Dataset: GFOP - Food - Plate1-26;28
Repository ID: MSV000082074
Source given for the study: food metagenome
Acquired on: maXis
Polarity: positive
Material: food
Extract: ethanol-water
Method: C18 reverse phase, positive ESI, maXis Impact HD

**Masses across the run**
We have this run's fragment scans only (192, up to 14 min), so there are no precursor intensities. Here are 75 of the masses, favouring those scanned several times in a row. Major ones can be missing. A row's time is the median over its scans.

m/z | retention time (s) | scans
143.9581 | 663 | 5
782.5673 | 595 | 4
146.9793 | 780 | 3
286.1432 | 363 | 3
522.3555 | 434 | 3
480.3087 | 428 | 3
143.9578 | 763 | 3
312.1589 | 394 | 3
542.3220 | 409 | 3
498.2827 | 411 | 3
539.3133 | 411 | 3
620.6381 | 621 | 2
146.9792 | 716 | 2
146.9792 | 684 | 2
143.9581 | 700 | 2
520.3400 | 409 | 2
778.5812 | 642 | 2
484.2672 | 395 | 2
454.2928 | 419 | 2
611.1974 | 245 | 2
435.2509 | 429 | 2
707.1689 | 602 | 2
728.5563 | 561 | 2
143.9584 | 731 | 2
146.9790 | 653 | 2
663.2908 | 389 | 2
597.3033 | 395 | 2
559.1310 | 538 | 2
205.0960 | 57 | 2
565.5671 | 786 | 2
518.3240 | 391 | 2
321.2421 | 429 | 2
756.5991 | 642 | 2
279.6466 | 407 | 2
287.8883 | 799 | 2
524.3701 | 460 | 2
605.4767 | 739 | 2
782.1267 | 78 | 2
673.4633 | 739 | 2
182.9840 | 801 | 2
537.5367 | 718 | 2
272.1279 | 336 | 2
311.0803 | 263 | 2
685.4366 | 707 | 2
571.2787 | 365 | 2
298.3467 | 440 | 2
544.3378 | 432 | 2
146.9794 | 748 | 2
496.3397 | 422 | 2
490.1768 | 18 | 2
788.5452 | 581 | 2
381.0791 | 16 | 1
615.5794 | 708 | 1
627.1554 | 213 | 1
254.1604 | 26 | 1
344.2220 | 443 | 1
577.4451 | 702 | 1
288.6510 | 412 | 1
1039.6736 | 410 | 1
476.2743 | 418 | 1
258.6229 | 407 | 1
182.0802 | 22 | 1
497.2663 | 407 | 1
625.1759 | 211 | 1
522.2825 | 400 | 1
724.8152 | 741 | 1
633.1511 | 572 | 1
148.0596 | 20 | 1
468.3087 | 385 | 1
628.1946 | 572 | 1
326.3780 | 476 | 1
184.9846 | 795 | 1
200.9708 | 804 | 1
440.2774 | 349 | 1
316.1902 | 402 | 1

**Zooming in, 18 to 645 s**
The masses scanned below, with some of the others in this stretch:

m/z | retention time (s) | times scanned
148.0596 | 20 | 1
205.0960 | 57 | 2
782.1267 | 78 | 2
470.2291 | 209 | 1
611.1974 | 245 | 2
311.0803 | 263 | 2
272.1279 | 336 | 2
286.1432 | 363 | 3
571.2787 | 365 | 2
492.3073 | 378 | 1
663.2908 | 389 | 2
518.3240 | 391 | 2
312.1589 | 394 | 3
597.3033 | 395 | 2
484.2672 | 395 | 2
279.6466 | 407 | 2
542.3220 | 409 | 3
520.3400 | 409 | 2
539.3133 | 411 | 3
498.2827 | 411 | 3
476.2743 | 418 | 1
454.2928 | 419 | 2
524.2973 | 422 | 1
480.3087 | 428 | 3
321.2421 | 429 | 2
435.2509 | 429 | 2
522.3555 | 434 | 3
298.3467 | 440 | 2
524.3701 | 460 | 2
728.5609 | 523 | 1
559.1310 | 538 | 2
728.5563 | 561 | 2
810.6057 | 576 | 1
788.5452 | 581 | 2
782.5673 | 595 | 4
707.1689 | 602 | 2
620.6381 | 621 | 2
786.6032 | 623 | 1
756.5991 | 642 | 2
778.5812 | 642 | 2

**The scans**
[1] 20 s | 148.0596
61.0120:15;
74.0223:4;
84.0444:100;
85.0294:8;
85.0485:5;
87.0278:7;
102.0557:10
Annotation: Ion formula C5H10NO4+; adduct and structure open. This ion alone may not settle the call.
Peak assignments: 84.0444 C4H6NO+

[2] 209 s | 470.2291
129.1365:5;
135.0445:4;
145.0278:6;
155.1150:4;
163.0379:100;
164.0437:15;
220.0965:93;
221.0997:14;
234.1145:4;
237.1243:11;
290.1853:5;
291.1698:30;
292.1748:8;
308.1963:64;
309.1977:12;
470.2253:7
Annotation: Di-caffeoyl-spermidine, C25H31N3O6, [M+H]+, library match (level 2). SMILES C(=CC(=O)NCCCNCCCCNC(=O)C=Cc1ccc(O)c(O)c1)c1ccc(O)c(O)c1.
Peak assignments: 163.0379 C9H7O3+ caffeoyl acylium | 220.0965 C12H14NO3+ from *CCCNC(=O)C=Cc1ccc(O)c(O)c1 | 291.1698 C16H23N2O3+ | 308.1963 C16H26N3O3+ | 470.2253 precursor

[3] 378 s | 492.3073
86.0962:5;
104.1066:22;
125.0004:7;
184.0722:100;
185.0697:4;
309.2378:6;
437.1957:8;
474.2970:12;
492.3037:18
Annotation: Fragments are those of a lysophosphatidylcholine. Mass fits LPC 16:2, C24H46NO7P, as [M+H]+.
Peak assignments: 86.0962 C5H12N+ | 104.1066 C5H14NO+ | 184.0722 C5H15NO4P+ | 474.2970 C24H45NO6P+ | 492.3037 precursor

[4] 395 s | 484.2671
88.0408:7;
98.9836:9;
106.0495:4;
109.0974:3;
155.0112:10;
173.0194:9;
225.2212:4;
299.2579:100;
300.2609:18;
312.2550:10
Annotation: Ion formula C21H43NO9P+; adduct and structure open. Likely class: Glycerophospholipids.
Peak assignments: 98.9836 H4O4P+ | 106.0495 C3H8NO3+ | 173.0194 C3H10O6P+ | 225.2212 C15H29O+ | 299.2579 C18H35O3+

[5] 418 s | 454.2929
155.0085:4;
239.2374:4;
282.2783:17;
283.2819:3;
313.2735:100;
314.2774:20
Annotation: Lipid: LPE 16:0 (C21H44NO7P, [M+H]+). The spectrum gives chain length, not branching or attachment site.
Peak assignments: 239.2374 C16H31O+ | 282.2783 C18H36NO+ | 313.2735 C19H37O3+

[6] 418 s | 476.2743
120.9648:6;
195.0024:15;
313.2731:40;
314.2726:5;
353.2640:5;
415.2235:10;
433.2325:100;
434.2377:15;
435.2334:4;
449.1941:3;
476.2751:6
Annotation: Comes out with scan 5, and together they fit one molecule, C21H44NO7P, as [M+H]+ there and [M+Na]+ here. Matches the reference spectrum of LPE 16:0: C21H44NO7P, ion [M+Na]+.
Peak assignments: 195.0024 C3H9NaO6P+ | 313.2731 C19H37O3+ | 353.2640 C19H38NaO4+ | 433.2325 C19H39NaO7P+ | 476.2751 precursor

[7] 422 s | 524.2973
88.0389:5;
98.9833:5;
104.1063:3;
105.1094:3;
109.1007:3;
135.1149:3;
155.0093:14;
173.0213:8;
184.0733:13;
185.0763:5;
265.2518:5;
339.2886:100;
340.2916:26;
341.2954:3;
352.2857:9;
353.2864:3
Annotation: Level 3: C24H46NO9P | [M+H]+ | LPS 18:1 or isomer.
Peak assignments: 88.0389 C3H6NO2+ | 98.9833 H4O4P+ | 109.1007 C8H13+ | 155.0093 C3H8O5P+ | 265.2518 C18H33O+ | 339.2886 C21H39O3+

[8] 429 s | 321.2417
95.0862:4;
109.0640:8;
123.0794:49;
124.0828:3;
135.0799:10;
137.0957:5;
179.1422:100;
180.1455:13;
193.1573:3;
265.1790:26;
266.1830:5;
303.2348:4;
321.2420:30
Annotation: Ion formula C20H33O3+; adduct and structure open.
Peak assignments: 109.0640 C7H9O+ | 123.0794 C8H11O+ | 135.0799 C9H11O+ | 137.0957 C9H13O+ | 179.1422 C12H19O+ | 265.1790 C16H25O3+ | 321.2420 precursor

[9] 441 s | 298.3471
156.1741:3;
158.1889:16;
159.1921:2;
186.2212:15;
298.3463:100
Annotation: Ion formula C20H44N+; adduct and structure open. Likely class: Organonitrogen compounds.
Peak assignments: 156.1741 C10H22N+ | 158.1889 C10H24N+ | 186.2212 C12H28N+ | 298.3463 precursor

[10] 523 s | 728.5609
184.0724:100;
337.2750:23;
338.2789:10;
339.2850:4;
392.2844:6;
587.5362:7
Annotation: Formula only (level 4): ion C41H79NO7P+; adduct uncertain.
Peak assignments: 184.0724 C5H15NO4P+ | 337.2750 C24H35N+• | 587.5362 C39H71O3+

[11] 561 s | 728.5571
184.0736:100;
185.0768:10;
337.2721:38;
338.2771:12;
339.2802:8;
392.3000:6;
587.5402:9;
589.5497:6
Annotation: Ion formula C41H79NO7P+; adduct and structure open. Likely class: Glycerophospholipids.
Peak assignments: 337.2721 C21H37O3+ | 587.5402 C39H71O3+ | 589.5497 C39H73O3+

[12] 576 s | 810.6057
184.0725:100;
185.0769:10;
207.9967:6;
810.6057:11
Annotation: Likely formula C46H84NO8P ([M+H]+, ion C46H85NO8P+). Likely class: Glycerophospholipids.
Peak assignments: 184.0725 C5H15NO4P+ | 810.6057 precursor

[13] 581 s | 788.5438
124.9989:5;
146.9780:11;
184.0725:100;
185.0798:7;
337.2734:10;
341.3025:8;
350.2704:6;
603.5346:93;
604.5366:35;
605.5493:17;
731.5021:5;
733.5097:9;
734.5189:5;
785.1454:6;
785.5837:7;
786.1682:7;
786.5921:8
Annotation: Likely formula C42H78NO10P ([M+H]+, ion C42H79NO10P+).
Peak assignments: 124.9989 C2H6O4P+ | 184.0725 C5H15NO4P+ | 185.0798 C9H13O4+ | 337.2734 C21H37O3+ | 341.3025 C21H41O3+ | 603.5346 C39H71O4+ | 605.5493 C39H73O4+

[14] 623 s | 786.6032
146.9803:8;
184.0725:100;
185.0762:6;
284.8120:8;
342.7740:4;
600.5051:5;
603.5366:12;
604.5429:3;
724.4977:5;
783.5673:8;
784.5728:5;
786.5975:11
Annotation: Ion formula C44H85NO8P+; adduct and structure open. Likely class: Glycerophospholipids.
Peak assignments: 184.0725 C5H15NO4P+ | 600.5051 C35H71NO4P+ | 786.5975 precursor

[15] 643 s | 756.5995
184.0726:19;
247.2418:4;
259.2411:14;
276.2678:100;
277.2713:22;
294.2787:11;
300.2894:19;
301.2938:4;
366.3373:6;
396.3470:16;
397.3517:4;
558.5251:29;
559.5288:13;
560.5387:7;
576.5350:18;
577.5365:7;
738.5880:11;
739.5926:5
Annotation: Likely formula C43H81NO9 ([M+H]+, ion C43H82NO9+). Likely class: Sphingolipids.
Peak assignments: 247.2418 C18H31+ | 259.2411 C19H31+ | 276.2678 C19H34N+ | 294.2787 C19H36NO+ | 300.2894 C18H38NO2+ | 366.3373 C23H44NO2+ | 396.3470 C24H46NO3+ | 558.5251 C37H68NO2+ | 560.5387 C37H70NO2+ | 576.5350 C37H70NO3+ | 738.5880 C43H80NO8+

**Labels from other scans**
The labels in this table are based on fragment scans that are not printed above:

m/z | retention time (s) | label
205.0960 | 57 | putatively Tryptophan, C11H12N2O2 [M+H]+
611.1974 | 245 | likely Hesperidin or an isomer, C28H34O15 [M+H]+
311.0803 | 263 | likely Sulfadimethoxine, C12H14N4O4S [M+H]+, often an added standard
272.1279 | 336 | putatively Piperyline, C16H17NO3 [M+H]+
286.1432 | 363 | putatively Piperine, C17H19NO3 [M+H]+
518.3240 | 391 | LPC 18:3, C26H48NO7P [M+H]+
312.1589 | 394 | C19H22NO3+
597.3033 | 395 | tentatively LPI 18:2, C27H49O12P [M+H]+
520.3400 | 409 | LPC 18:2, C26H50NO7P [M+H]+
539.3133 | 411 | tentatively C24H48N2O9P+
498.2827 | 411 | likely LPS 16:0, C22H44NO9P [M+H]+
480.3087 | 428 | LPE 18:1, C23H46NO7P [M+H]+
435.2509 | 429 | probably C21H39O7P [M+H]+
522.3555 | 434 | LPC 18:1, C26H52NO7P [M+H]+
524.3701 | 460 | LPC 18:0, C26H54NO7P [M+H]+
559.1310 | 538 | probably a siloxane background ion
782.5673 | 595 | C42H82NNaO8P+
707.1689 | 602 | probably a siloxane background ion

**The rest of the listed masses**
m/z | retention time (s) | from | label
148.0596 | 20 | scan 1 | probably C5H10NO4+
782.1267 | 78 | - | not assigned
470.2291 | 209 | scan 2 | putatively Di-caffeoyl-spermidine, C25H31N3O6 [M+H]+
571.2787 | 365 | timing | probably [2M+H]+ of the molecule that gives 286.1432 (putatively Piperine)
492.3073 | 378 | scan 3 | LPC 16:2, C24H46NO7P [M+H]+
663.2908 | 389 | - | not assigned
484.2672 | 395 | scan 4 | C21H43NO9P+
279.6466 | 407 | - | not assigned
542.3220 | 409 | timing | probably [M+Na]+ of the molecule that gives 520.3400 (LPC 18:2)
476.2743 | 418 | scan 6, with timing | probably [M+Na]+ of the molecule that gives 454.2928 (LPE 16:0)
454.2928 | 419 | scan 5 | LPE 16:0, C21H44NO7P [M+H]+
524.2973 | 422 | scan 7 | tentatively LPS 18:1 or an isomer, C24H46NO9P [M+H]+
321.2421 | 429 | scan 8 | C20H33O3+
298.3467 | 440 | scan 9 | C20H44N+
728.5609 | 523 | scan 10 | C41H79NO7P+
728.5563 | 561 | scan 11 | C41H79NO7P+
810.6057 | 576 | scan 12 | probably C46H84NO8P [M+H]+
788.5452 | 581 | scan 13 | probably C42H78NO10P [M+H]+
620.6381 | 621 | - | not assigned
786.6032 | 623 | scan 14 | C44H85NO8P+
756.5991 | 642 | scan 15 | probably C43H81NO9 [M+H]+
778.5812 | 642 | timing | probably [M+Na]+ of the molecule that gives 756.5991 (C43H81NO9)

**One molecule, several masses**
- At 363 s, 2 masses probably come from one molecule, putatively Piperine (C17H19NO3): 286.1432 [M+H]+ and 571.2787 [2M+H]+.
- At 409 s, 2 masses probably come from one molecule, LPC 18:2 (C26H50NO7P): 520.3400 [M+H]+ and 542.3220 [M+Na]+.
- At 419 s, 2 masses probably come from one molecule, LPE 16:0 (C21H44NO7P): 454.2928 [M+H]+ and 476.2743 [M+Na]+.
- At 642 s, 2 masses probably come from one molecule, C43H81NO9: 756.5991 [M+H]+ and 778.5812 [M+Na]+.